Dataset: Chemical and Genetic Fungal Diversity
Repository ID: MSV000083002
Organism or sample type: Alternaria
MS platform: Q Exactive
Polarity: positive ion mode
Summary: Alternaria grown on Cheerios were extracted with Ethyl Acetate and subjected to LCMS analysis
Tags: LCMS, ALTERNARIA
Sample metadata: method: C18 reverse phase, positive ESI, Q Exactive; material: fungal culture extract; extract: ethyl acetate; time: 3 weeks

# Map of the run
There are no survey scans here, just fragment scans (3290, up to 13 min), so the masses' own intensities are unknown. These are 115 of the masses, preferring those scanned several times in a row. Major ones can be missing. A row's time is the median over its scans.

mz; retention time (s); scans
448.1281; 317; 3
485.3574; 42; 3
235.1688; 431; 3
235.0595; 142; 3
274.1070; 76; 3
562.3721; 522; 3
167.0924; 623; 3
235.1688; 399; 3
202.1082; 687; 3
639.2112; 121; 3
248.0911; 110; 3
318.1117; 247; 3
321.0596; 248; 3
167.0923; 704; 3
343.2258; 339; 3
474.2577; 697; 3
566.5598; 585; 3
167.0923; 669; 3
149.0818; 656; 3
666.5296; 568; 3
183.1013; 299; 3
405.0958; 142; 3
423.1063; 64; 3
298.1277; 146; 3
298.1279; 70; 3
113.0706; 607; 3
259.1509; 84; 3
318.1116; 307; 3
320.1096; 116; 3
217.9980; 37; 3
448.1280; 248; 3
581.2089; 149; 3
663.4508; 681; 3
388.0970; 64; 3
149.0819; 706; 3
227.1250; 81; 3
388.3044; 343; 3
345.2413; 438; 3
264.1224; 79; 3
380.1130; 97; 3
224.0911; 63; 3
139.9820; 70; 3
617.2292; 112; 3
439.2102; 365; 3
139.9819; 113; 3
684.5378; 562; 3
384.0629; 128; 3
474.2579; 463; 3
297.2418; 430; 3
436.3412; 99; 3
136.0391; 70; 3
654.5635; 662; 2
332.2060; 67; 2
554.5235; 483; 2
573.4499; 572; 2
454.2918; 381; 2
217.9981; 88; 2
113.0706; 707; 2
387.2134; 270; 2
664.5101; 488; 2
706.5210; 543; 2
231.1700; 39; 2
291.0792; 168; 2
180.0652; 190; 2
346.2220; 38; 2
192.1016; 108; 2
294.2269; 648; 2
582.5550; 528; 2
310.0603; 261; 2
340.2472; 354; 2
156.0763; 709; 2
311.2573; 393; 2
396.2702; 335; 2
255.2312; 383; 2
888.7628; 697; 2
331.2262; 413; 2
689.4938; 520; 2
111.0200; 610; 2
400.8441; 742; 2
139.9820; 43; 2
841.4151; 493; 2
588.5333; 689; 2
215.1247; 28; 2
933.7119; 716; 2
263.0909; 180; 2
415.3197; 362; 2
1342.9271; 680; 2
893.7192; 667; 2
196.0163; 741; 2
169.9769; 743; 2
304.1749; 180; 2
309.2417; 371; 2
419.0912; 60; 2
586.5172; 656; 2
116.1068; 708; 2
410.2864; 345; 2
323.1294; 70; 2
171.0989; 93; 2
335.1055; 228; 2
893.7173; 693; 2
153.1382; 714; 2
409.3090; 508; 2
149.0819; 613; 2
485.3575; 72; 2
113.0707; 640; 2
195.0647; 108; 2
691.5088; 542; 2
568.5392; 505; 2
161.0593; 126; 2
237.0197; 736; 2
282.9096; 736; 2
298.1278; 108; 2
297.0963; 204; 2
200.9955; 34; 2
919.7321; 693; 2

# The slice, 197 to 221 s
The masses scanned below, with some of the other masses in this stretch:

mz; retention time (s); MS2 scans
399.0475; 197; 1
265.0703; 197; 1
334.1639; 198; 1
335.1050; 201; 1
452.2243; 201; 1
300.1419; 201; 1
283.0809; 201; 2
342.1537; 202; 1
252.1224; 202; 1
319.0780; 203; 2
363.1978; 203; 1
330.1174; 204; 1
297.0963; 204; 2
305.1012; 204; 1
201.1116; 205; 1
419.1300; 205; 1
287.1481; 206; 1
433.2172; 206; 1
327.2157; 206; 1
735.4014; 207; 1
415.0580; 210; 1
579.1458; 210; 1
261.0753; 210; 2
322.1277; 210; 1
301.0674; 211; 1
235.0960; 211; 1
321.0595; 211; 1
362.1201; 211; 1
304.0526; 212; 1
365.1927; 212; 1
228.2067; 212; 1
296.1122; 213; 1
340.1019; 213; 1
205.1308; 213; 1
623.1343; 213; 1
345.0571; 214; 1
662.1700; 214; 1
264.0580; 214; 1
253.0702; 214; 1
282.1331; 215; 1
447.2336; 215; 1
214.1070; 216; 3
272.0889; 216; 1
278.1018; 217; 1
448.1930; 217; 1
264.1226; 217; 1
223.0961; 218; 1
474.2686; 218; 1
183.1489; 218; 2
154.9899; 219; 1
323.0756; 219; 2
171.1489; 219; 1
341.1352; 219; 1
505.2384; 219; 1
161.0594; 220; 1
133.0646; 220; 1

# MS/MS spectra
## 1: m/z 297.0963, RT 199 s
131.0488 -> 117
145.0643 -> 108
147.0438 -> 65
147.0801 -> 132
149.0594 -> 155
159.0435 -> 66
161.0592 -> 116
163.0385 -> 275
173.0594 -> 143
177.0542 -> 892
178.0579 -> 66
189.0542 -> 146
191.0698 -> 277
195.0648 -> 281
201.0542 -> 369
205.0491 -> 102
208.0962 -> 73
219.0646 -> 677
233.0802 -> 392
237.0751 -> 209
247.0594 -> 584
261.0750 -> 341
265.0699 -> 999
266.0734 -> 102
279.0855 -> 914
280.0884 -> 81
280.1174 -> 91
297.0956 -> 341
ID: Composition C14H17O7+; not identified further. Estimated probability 1.00.
Fragment ions:
- m/z 131.0488 C9H7O+
- m/z 145.0643 C10H9O+
- m/z 147.0438 C9H7O2+
- m/z 147.0801 C10H11O+
- m/z 149.0594 C9H9O2+
- m/z 159.0435 C10H7O2+
- m/z 161.0592 C10H9O2+
- m/z 163.0385 C9H7O3+
- m/z 173.0594 C11H9O2+
- m/z 177.0542 C10H9O3+
- m/z 189.0542 C11H9O3+
- m/z 191.0698 C11H11O3+
- m/z 195.0648 C10H11O4+
- m/z 201.0542 C12H9O3+
- m/z 205.0491 C11H9O4+ (loss of C3H8O3)
- m/z 219.0646 C12H11O4+ (loss of C2H6O3)
- m/z 233.0802 C13H13O4+ (loss of CH2O2 + H2O)
- m/z 237.0751 C12H13O5+ (loss of C2H4O2)
- m/z 247.0594 C13H11O5+
- m/z 261.0750 C14H13O5+ (loss of 2 H2O)
- m/z 265.0699 C13H13O6+ (loss of CH4O)
- m/z 279.0855 C14H15O6+ (loss of H2O)
- m/z 297.0956 precursor

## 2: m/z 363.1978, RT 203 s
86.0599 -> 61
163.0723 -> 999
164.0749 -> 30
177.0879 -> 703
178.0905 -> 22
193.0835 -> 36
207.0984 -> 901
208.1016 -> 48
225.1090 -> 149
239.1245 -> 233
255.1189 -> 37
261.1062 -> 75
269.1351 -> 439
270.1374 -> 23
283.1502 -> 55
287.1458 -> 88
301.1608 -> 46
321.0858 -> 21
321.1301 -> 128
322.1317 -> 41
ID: Likely formula C13H26N6O6 ([M+H]+, ion C13H27N6O6+). Estimated probability 0.94.
Fragment ions:
- m/z 86.0599 C4H8NO+
- m/z 163.0723 C6H7N6+
- m/z 177.0879 C7H9N6+
- m/z 269.1351 C10H17N6O3+
- m/z 283.1502 C11H19N6O3+
- m/z 287.1458 C10H19N6O4+ (loss of C3H8O2)
- m/z 301.1608 C11H21N6O4+ (loss of C2H6O2)
Candidates for C13H26N6O6 [M+H]+, with the chance of each:
- COCN(CO)c1nc(N(CO)COC)nc(N(COC)COC)n1 0.46
- COCN(COC)c1nc(N(CO)CO)nc(N(COC)COC)n1 0.23
- something else 0.31

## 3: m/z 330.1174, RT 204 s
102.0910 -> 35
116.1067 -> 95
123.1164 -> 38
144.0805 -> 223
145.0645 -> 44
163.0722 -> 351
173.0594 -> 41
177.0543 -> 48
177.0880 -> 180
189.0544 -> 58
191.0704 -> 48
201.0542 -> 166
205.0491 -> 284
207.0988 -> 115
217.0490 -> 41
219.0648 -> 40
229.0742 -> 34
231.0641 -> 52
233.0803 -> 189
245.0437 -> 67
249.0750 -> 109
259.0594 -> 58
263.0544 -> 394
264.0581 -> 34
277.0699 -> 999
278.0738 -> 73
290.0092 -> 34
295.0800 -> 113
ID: Best ion formula, uncertain: C14H20NO8+. Estimated probability 0.83.
Fragment ions:
- m/z 145.0645 C10H9O+
- m/z 173.0594 C11H9O2+
- m/z 177.0543 C10H9O3+
- m/z 189.0544 C11H9O3+
- m/z 191.0704 C11H11O3+
- m/z 201.0542 C12H9O3+
- m/z 205.0491 C11H9O4+
- m/z 217.0490 C12H9O4+
- m/z 219.0648 C12H11O4+
- m/z 231.0641 C13H11O4+
- m/z 233.0803 C13H13O4+
- m/z 245.0437 C13H9O5+
- m/z 249.0750 C13H13O5+
- m/z 259.0594 C14H11O5+
- m/z 263.0544 C13H11O6+
- m/z 277.0699 C14H13O6+ (loss of 2 H2O + NH3)
- m/z 295.0800 C14H15O7+ (loss of H2O + NH3)

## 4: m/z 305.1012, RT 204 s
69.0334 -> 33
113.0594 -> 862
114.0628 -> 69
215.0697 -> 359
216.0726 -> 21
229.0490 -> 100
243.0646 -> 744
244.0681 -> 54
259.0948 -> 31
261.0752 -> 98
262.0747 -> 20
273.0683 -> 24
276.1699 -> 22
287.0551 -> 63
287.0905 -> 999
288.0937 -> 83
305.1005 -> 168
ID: Likely formula C16H16O6 ([M+H]+, ion C16H17O6+). Estimated probability 0.97. Likely class: Isochromanequinones.
Fragment ions:
- m/z 113.0594 C6H9O2+
- m/z 215.0697 C13H11O3+ (loss of C3H6O3)
- m/z 229.0490 C13H9O4+ (loss of C3H8O2)
- m/z 243.0646 C14H11O4+ (loss of C2H6O2)
- m/z 261.0752 C14H13O5+ (loss of C2H4O)
- m/z 287.0905 C16H15O5+ (loss of H2O)
- m/z 305.1005 precursor

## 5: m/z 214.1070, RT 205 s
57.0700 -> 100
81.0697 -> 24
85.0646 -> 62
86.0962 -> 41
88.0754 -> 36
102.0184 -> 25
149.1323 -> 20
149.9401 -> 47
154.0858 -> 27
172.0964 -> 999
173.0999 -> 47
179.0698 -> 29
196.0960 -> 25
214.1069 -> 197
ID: Composition C10H16NO4+; not identified further. Estimated probability 1.00.
Fragment ions:
- m/z 57.0700 C4H9+
- m/z 85.0646 C5H9O+
- m/z 86.0962 C5H12N+
- m/z 172.0964 C8H14NO3+ (loss of C2H2O)
- m/z 214.1069 precursor

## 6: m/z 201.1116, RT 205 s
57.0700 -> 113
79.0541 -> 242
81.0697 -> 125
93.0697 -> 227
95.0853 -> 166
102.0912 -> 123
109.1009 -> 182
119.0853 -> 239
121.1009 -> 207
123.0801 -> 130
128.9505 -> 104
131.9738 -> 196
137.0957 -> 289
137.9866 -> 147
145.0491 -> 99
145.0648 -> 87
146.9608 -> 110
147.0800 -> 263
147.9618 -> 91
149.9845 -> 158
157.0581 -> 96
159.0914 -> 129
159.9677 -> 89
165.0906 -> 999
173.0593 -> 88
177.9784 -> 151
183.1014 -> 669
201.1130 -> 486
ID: Composition C10H17O4+; not identified further. Estimated probability 1.00.
Fragment ions:
- m/z 57.0700 C4H9+
- m/z 79.0541 C6H7+
- m/z 81.0697 C6H9+
- m/z 93.0697 C7H9+
- m/z 95.0853 C7H11+
- m/z 109.1009 C8H13+ (loss of C2H4O4)
- m/z 119.0853 C9H11+
- m/z 123.0801 C8H11O+ (loss of C2H6O3)
- m/z 137.0957 C9H13O+ (loss of CH2O2 + H2O)
- m/z 145.0491 C6H9O4+ (loss of C4H8)
- m/z 147.0800 C10H11O+ (loss of 3 H2O)
- m/z 165.0906 C10H13O2+ (loss of 2 H2O)
- m/z 183.1014 C10H15O3+ (loss of H2O)
- m/z 201.1130 precursor

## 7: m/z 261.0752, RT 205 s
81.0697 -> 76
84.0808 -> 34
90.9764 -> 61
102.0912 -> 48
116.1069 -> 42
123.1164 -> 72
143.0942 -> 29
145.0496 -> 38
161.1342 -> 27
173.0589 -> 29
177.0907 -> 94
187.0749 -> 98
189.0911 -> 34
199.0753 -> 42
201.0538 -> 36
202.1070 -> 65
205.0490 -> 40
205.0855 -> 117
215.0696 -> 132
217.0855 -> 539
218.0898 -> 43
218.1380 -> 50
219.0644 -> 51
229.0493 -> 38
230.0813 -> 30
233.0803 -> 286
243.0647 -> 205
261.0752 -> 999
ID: Composition C14H13O5+; not identified further. Estimated probability 1.00.
Fragment ions:
- m/z 81.0697 C6H9+
- m/z 145.0496 C6H9O4+
- m/z 173.0589 C11H9O2+ (loss of C3H4O3)
- m/z 177.0907 C11H13O2+ (loss of C3O3)
- m/z 187.0749 C12H11O2+ (loss of C2H2O3)
- m/z 189.0911 C12H13O2+ (loss of C2O3)
- m/z 199.0753 C13H11O2+ (loss of CH2O3)
- m/z 201.0538 C12H9O3+ (loss of C2H4O2)
- m/z 205.0490 C11H9O4+ (loss of C3H4O)
- m/z 205.0855 C12H13O3+ (loss of C2O2)
- m/z 215.0696 C13H11O3+ (loss of CH2O2)
- m/z 217.0855 C13H13O3+ (loss of CO2)
- m/z 219.0644 C12H11O4+ (loss of C2H2O)
- m/z 229.0493 C13H9O4+ (loss of CH4O)
- m/z 233.0803 C13H13O4+ (loss of CO)
- m/z 243.0647 C14H11O4+ (loss of H2O)
- m/z 261.0752 precursor

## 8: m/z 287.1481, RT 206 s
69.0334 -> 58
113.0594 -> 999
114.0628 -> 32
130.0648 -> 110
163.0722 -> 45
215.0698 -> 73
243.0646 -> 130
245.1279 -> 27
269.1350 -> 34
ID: Composition C14H23O6+; not identified further. Another ion of the same compound would help confirm this. Estimated probability 0.98.
Fragment ions:
- m/z 69.0334 C4H5O+
- m/z 113.0594 C6H9O2+

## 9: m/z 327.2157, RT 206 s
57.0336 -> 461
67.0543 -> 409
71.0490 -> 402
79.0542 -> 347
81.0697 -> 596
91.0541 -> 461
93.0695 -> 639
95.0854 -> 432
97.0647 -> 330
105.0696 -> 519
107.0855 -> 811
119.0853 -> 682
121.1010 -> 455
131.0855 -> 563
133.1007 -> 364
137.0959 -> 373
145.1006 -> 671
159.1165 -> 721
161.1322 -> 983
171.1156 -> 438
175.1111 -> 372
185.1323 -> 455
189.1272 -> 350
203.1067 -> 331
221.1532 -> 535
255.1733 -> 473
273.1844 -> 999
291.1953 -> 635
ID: Composition C18H31O5+; not identified further. Estimated probability 0.90.
Fragment ions:
- m/z 57.0336 C3H5O+
- m/z 67.0543 C5H7+
- m/z 71.0490 C4H7O+
- m/z 79.0542 C6H7+
- m/z 81.0697 C6H9+
- m/z 91.0541 C7H7+
- m/z 93.0695 C7H9+
- m/z 95.0854 C7H11+
- m/z 97.0647 C6H9O+
- m/z 105.0696 C8H9+
- m/z 107.0855 C8H11+
- m/z 119.0853 C9H11+
- m/z 131.0855 C10H11+
- m/z 133.1007 C10H13+
- m/z 137.0959 C9H13O+
- m/z 145.1006 C11H13+
- m/z 159.1165 C12H15+
- m/z 161.1322 C12H17+
- m/z 171.1156 C13H15+
- m/z 175.1111 C12H15O+
- m/z 221.1532 C14H21O2+
- m/z 255.1733 C18H23O+
- m/z 273.1844 C18H25O2+ (loss of 3 H2O)
- m/z 291.1953 C18H27O3+ (loss of 2 H2O)
Candidates for C18H30O5 [M+H]+, with the chance of each:
- CC1C(O)C=C2CCCCC2C1CCC(O)CC(O)CC(=O)O 0.15
- something else 0.85

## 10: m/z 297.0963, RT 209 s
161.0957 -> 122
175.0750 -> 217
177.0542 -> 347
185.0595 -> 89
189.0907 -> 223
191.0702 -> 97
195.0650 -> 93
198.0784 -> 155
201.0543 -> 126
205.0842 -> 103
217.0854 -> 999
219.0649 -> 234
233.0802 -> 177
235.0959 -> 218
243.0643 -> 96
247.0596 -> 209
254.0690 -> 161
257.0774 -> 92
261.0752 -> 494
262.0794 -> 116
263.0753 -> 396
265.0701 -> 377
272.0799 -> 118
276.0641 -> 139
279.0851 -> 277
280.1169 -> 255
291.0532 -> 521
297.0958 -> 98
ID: Composition C14H17O7+; not identified further. Estimated probability 0.91.
Fragment ions:
- m/z 161.0957 C11H13O+
- m/z 175.0750 C11H11O2+
- m/z 177.0542 C10H9O3+
- m/z 185.0595 C12H9O2+
- m/z 189.0907 C12H13O2+
- m/z 191.0702 C11H11O3+
- m/z 195.0650 C10H11O4+
- m/z 201.0543 C12H9O3+
- m/z 217.0854 C13H13O3+ (loss of CH4O4)
- m/z 219.0649 C12H11O4+ (loss of C2H6O3)
- m/z 233.0802 C13H13O4+ (loss of CH2O2 + H2O)
- m/z 235.0959 C13H15O4+ (loss of CH2O3)
- m/z 243.0643 C14H11O4+ (loss of 3 H2O)
- m/z 247.0596 C13H11O5+
- m/z 261.0752 C14H13O5+ (loss of 2 H2O)
- m/z 265.0701 C13H13O6+ (loss of CH4O)
- m/z 279.0851 C14H15O6+ (loss of H2O)
- m/z 297.0958 precursor

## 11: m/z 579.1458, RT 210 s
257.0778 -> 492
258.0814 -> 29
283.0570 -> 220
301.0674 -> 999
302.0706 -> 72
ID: Composition C28H28NaO12+; not identified further. Estimated probability 0.97.
Fragment ions:
- m/z 257.0778 C13H14NaO4+
- m/z 283.0570 C14H12NaO5+
- m/z 301.0674 C14H14NaO6+

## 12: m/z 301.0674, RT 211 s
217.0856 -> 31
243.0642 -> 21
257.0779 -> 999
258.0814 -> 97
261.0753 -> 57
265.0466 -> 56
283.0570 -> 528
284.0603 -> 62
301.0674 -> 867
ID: Likely formula C14H14O6 ([M+Na]+, ion C14H14NaO6+). Estimated probability 0.97.
Fragment ions:
- m/z 257.0779 C13H14NaO4+ (loss of CO2)
- m/z 261.0753 C14H13O5+ (loss of HNaO)
- m/z 283.0570 C14H12NaO5+ (loss of H2O)
- m/z 301.0674 precursor
Candidates for C14H14O6 [M+Na]+, with the chance of each:
- Alternarienonic acid, COc1cc(O)c(C(=O)O)c(C2=C(C)CC(O)C2=O)c1 0.12
- COc1cc(O)c2c(c1)C(C(=O)O)=C(C)CC(O)C2=O 0.03
- something else 0.85

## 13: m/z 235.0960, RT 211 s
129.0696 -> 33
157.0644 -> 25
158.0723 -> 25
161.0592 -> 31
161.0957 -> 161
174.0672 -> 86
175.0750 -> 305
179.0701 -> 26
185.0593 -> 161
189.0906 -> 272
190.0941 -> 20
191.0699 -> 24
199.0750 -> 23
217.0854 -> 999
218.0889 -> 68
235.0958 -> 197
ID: Composition C13H15O4+; not identified further. Estimated probability 1.00.
Fragment ions:
- m/z 161.0957 C11H13O+ (loss of C2H2O3)
- m/z 175.0750 C11H11O2+ (loss of C2H4O2)
- m/z 185.0593 C12H9O2+
- m/z 189.0906 C12H13O2+ (loss of CH2O2)
- m/z 217.0854 C13H13O3+ (loss of H2O)
- m/z 235.0958 precursor

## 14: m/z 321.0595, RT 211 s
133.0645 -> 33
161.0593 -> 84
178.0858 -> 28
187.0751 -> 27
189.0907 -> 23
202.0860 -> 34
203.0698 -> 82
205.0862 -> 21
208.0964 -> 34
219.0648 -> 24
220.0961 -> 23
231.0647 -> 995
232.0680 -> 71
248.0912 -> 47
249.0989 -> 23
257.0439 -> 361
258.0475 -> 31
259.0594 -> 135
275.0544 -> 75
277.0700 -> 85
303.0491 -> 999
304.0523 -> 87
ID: Likely formula C15H12O8 ([M+H]+, ion C15H13O8+). Estimated probability 0.98.
Fragment ions:
- m/z 161.0593 C10H9O2+
- m/z 203.0698 C12H11O3+
- m/z 231.0647 C13H11O4+ (loss of C2H2O4)
- m/z 257.0439 C14H9O5+ (loss of CH2O2 + H2O)
- m/z 259.0594 C14H11O5+ (loss of CH2O3)
- m/z 275.0544 C14H11O6+ (loss of CH2O2)
- m/z 277.0700 C14H13O6+ (loss of CO2)
- m/z 303.0491 C15H11O7+ (loss of H2O)

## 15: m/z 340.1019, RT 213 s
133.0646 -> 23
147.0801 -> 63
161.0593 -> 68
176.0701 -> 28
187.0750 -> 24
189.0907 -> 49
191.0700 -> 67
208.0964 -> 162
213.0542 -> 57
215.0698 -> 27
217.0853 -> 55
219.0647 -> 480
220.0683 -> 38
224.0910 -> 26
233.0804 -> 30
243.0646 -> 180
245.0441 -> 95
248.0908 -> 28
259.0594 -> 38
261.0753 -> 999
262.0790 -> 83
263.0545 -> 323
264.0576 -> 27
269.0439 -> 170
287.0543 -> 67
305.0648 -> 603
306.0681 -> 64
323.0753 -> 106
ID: Likely formula C15H14O8 ([M+NH4]+, ion C15H18NO8+). Estimated probability 0.98.
Fragment ions:
- m/z 147.0801 C10H11O+
- m/z 161.0593 C10H9O2+
- m/z 189.0907 C12H13O2+
- m/z 191.0700 C11H11O3+
- m/z 208.0964 C11H14NO3+
- m/z 213.0542 C13H9O3+
- m/z 217.0853 C13H13O3+
- m/z 219.0647 C12H11O4+
- m/z 243.0646 C14H11O4+
- m/z 245.0441 C13H9O5+
- m/z 261.0753 C14H13O5+ (loss of CH5NO3)
- m/z 263.0545 C13H11O6+ (loss of C2H7NO2)
- m/z 269.0439 C15H9O5+
- m/z 287.0543 C15H11O6+ (loss of 2 H2O + NH3)
- m/z 305.0648 C15H13O7+ (loss of H2O + NH3)
- m/z 323.0753 C15H15O8+ (loss of NH3)
Candidates for C15H14O8 [M+NH4]+, with the chance of each:
- COc1cc(O)c(C(=O)O)c(C2=CC(=O)OC2(C)CC(=O)O)c1 0.30
- COc1cc(O)c2c(c1)C1(CC(=O)O)OC(=O)CC1(C)OC2=O 0.16
- COc1cc(O)c2c(c1)C(=CC(=O)O)C(C)(CC(=O)O)OC2=O 0.14
- COc1cc(O)c2c(c1)C1(CC(=O)OC1(C)CC(=O)O)OC2=O 0.06
- something else 0.34

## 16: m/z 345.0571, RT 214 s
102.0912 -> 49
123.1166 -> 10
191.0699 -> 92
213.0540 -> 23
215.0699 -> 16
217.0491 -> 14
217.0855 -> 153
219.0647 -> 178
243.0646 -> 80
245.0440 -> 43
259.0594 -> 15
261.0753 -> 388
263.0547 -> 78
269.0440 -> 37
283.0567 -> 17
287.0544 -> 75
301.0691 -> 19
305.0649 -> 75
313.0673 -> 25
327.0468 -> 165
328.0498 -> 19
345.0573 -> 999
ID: Comes out with scan 15, and together they fit one molecule, C15H14O8, as [M+NH4]+ there and [M+Na]+ here. The ion is then C15H14NaO8+.
Fragment ions:
- m/z 191.0699 C11H11O3+
- m/z 213.0540 C13H9O3+
- m/z 215.0699 C13H11O3+
- m/z 217.0855 C13H13O3+
- m/z 219.0647 C12H11O4+
- m/z 243.0646 C14H11O4+
- m/z 245.0440 C13H9O5+
- m/z 261.0753 C14H13O5+ (loss of CHNaO3)
- m/z 263.0547 C13H11O6+ (loss of C2H3NaO2)
- m/z 269.0440 C15H9O5+
- m/z 283.0567 C14H12NaO5+ (loss of CH2O3)
- m/z 287.0544 C15H11O6+
- m/z 305.0649 C15H13O7+ (loss of HNaO)
- m/z 327.0468 C15H12NaO7+ (loss of H2O)
- m/z 345.0573 precursor

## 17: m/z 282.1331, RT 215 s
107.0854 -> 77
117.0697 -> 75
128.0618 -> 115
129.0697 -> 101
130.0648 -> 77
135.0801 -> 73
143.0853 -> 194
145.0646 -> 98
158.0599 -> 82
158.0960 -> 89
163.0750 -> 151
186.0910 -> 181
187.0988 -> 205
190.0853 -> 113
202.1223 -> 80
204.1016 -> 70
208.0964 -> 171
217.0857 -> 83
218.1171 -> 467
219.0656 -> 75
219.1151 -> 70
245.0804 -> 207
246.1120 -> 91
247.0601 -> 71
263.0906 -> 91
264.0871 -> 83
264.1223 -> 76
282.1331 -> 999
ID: Likely formula C14H19NO5 ([M+H]+, ion C14H20NO5+). Estimated probability 0.73.
Fragment ions:
- m/z 107.0854 C8H11+
- m/z 117.0697 C9H9+
- m/z 128.0618 C10H8+•
- m/z 129.0697 C10H9+
- m/z 130.0648 C9H8N+
- m/z 135.0801 C9H11O+
- m/z 143.0853 C11H11+
- m/z 145.0646 C10H9O+
- m/z 158.0960 C11H12N+
- m/z 163.0750 C10H11O2+
- m/z 186.0910 C12H12NO+
- m/z 187.0988 C12H13NO+•
- m/z 190.0853 C11H12NO2+ (loss of C3H8O3)
- m/z 202.1223 C13H16NO+ (loss of CH4O4)
- m/z 204.1016 C12H14NO2+ (loss of C2H6O3)
- m/z 208.0964 C11H14NO3+ (loss of C3H6O2)
- m/z 217.0857 C13H13O3+
- m/z 218.1171 C13H16NO2+ (loss of CH2O2 + H2O)
- m/z 219.0656 C12H11O4+
- m/z 246.1120 C14H16NO3+ (loss of 2 H2O)
- m/z 264.1223 C14H18NO4+ (loss of H2O)
- m/z 282.1331 precursor

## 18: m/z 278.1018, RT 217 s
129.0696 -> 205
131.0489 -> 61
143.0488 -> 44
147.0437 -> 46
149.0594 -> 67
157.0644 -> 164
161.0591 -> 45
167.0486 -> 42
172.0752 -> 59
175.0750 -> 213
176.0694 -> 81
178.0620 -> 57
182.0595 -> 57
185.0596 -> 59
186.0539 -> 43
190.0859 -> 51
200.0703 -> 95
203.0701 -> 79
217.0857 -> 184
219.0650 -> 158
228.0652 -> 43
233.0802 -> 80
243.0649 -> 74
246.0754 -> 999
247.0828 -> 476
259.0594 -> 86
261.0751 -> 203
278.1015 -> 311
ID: Composition C14H16NO5+; not identified further. Estimated probability 0.96.
Fragment ions:
- m/z 129.0696 C10H9+
- m/z 131.0489 C9H7O+
- m/z 143.0488 C10H7O+
- m/z 147.0437 C9H7O2+
- m/z 149.0594 C9H9O2+
- m/z 157.0644 C11H9O+
- m/z 161.0591 C10H9O2+
- m/z 167.0486 C12H7O+
- m/z 172.0752 C11H10NO+
- m/z 175.0750 C11H11O2+
- m/z 176.0694 C10H10NO2+
- m/z 182.0595 C12H8NO+
- m/z 185.0596 C12H9O2+ (loss of C2H7NO3)
- m/z 186.0539 C11H8NO2+ (loss of C3H8O3)
- m/z 190.0859 C11H12NO2+ (loss of C3H4O3)
- m/z 200.0703 C12H10NO2+ (loss of C2H6O3)
- m/z 203.0701 C12H11O3+ (loss of C2H5NO2)
- m/z 217.0857 C13H13O3+ (loss of CH3NO2)
- m/z 219.0650 C12H11O4+ (loss of C2H5NO)
- m/z 228.0652 C13H10NO3+
- m/z 233.0802 C13H13O4+ (loss of CH3NO)
- m/z 243.0649 C14H11O4+ (loss of H2O + NH3)
- m/z 246.0754 C13H12NO4+ (loss of CH4O)
- m/z 247.0828 C13H13NO4+•
- m/z 261.0751 C14H13O5+ (loss of NH3)
- m/z 278.1015 precursor

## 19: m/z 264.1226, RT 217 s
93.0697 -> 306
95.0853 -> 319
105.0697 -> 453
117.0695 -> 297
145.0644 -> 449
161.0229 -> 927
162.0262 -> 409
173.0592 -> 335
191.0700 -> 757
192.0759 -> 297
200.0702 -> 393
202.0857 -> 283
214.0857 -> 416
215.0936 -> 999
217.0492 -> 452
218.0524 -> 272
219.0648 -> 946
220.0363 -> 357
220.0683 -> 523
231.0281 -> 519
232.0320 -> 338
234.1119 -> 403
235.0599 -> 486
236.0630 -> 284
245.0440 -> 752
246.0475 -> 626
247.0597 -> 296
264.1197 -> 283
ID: Composition C14H18NO4+; not identified further. Estimated probability 0.93.
Fragment ions:
- m/z 93.0697 C7H9+
- m/z 95.0853 C7H11+
- m/z 105.0697 C8H9+
- m/z 117.0695 C9H9+
- m/z 145.0644 C10H9O+
- m/z 161.0229 C9H5O3+
- m/z 173.0592 C11H9O2+ (loss of C3H9NO2)
- m/z 191.0700 C11H11O3+ (loss of C3H7NO)
- m/z 200.0702 C12H10NO2+
- m/z 202.0857 C12H12NO2+ (loss of C2H6O2)
- m/z 214.0857 C13H12NO2+
- m/z 215.0936 C13H13NO2+•
- m/z 219.0648 C12H11O4+ (loss of C2H7N)
- m/z 234.1119 C13H16NO3+ (loss of CH2O)
- m/z 264.1197 precursor

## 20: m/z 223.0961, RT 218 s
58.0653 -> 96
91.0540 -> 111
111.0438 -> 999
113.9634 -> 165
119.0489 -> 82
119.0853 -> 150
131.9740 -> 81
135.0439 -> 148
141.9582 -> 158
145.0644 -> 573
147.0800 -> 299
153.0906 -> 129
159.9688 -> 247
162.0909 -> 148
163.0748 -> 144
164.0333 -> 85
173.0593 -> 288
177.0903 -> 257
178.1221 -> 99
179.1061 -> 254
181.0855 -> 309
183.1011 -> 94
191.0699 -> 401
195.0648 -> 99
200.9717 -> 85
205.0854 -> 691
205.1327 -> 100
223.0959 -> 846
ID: Likely formula C12H14O4 ([M+H]+, ion C12H15O4+). Estimated probability 0.91.
Fragment ions:
- m/z 91.0540 C7H7+
- m/z 111.0438 C6H7O2+
- m/z 119.0489 C8H7O+
- m/z 119.0853 C9H11+
- m/z 135.0439 C8H7O2+ (loss of C4H8O2)
- m/z 145.0644 C10H9O+ (loss of C2H6O3)
- m/z 147.0800 C10H11O+ (loss of C2H4O3)
- m/z 153.0906 C9H13O2+ (loss of C3H2O2)
- m/z 163.0748 C10H11O2+ (loss of C2H4O2)
- m/z 173.0593 C11H9O2+
- m/z 177.0903 C11H13O2+ (loss of CH2O2)
- m/z 179.1061 C11H15O2+ (loss of CO2)
- m/z 181.0855 C10H13O3+ (loss of C2H2O)
- m/z 191.0699 C11H11O3+ (loss of CH4O)
- m/z 195.0648 C10H11O4+ (loss of C2H4)
- m/z 205.0854 C12H13O3+ (loss of H2O)
- m/z 223.0959 precursor

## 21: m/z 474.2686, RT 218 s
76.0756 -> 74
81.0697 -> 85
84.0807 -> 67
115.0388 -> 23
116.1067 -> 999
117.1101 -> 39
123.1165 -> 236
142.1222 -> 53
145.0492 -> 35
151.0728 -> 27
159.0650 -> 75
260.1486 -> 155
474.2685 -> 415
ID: Best ion formula, uncertain: C23H40NO9+. Estimated probability 0.51.
Fragment ions:
- m/z 76.0756 C3H10NO+
- m/z 81.0697 C6H9+
- m/z 84.0807 C5H10N+
- m/z 116.1067 C6H14NO+
- m/z 123.1165 C9H15+
- m/z 142.1222 C8H16NO+
- m/z 159.0650 C7H11O4+
- m/z 260.1486 C12H22NO5+
- m/z 474.2685 precursor

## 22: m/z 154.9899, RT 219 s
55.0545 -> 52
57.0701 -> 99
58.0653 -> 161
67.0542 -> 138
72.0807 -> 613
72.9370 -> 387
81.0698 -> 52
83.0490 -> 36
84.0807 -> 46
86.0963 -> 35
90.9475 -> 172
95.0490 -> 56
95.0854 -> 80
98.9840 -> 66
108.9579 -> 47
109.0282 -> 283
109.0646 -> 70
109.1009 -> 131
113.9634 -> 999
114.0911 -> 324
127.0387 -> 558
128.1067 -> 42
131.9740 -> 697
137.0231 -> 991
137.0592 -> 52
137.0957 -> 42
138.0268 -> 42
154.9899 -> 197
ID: Reads as iron adduct ion (FeC4H7N2O+). Estimated probability 0.93.

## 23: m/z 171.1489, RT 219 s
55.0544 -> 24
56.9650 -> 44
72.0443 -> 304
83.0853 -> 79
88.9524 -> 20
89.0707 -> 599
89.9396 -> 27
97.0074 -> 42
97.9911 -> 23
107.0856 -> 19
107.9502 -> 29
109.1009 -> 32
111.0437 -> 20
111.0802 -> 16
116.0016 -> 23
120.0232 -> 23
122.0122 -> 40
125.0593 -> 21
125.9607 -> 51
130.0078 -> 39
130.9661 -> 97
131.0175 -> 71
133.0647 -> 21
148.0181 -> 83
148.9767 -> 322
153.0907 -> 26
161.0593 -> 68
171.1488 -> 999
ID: Tentatively 3-Cyclohexyl-1,1-dimethylurea, CN(C)C(=O)NC1CCCCC1 (C9H18N2O, [M+H]+). Estimated probability 0.57.
Fragment ions:
- m/z 72.0443 C3H6NO+ (loss of C6H13N)
- m/z 83.0853 C6H11+ (loss of C3H8N2O)
- m/z 89.0707 C3H9N2O+ (loss of C6H10)
- m/z 109.1009 C8H13+ (loss of CH6N2O)
- m/z 171.1488 precursor
Candidates for C9H18N2O [M+H]+, with the chance of each:
- 3-Cyclohexyl-1,1-dimethylurea, CN(C)C(=O)NC1CCCCC1 0.57
- something else 0.43

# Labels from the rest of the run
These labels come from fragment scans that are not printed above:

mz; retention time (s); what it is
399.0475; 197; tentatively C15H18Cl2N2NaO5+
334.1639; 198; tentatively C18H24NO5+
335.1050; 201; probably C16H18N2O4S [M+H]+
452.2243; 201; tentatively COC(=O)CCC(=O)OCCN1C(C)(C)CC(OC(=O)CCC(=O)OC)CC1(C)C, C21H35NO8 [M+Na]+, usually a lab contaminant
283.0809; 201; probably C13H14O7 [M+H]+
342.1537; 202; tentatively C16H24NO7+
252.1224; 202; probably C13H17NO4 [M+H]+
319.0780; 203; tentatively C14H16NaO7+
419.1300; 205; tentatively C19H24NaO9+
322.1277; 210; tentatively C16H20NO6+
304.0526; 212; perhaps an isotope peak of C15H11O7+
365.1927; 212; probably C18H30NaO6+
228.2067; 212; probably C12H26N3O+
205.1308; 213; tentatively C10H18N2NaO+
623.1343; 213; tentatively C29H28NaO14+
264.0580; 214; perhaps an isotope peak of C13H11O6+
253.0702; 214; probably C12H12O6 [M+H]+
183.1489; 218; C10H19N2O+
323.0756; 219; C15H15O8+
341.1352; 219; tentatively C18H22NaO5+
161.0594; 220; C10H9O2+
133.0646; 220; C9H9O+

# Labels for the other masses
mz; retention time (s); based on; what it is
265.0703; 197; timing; probably [M+H-H2O]+ of the molecule that gives 283.0809 (C13H14O7)
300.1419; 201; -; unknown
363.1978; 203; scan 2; probably C13H26N6O6 [M+H]+
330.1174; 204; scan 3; tentatively C14H20NO8+
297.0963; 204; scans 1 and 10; C14H17O7+
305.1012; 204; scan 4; probably C16H16O6 [M+H]+
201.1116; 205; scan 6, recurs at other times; C10H17O4+ (perhaps background, or a peak's tail)
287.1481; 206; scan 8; probably C14H23O6+
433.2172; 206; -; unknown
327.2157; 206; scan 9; C18H31O5+
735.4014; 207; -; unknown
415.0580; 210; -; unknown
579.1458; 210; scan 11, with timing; probably [2M+Na]+ of the molecule that gives 301.0674 (C14H14O6)
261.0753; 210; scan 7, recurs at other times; C14H13O5+ (perhaps background, or a peak's tail)
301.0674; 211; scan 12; probably C14H14O6 [M+Na]+
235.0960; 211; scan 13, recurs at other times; C13H15O4+ (perhaps background, or a peak's tail)
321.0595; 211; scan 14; probably C15H12O8 [M+H]+
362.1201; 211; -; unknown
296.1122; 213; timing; probably [M+NH4]+ of the molecule that gives 301.0674 (C14H14O6)
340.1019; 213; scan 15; probably C15H14O8 [M+NH4]+
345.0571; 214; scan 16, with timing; probably [M+Na]+ of the molecule that gives 340.1019 (C15H14O8)
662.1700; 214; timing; probably [2M+NH4]+ of the molecule that gives 340.1019 (C15H14O8)
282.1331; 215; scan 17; probably C14H19NO5 [M+H]+
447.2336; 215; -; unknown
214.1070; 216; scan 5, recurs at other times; C10H16NO4+ (perhaps background, or a peak's tail)
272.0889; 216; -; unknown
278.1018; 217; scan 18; C14H16NO5+
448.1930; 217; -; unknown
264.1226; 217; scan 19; C14H18NO4+
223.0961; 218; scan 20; probably C12H14O4 [M+H]+
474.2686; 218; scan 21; tentatively C23H40NO9+
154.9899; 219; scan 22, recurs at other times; probably an iron adduct ion (perhaps background, or a peak's tail)
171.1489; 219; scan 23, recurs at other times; tentatively 3-Cyclohexyl-1,1-dimethylurea, C9H18N2O [M+H]+ (perhaps background, or a peak's tail)
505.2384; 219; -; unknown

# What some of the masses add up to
- At 201 s, 2 masses probably come from one molecule, C13H14O7: 283.0809 [M+H]+ and 265.0703 [M+H-H2O]+.
- At 211 s, 3 masses probably come from one molecule, C14H14O6: 301.0674 [M+Na]+, 296.1122 [M+NH4]+ and 579.1458 [2M+Na]+.
- At 213 s, 3 masses probably come from one molecule, C15H14O8: 340.1019 [M+NH4]+, 345.0571 [M+Na]+ and 662.1700 [2M+NH4]+.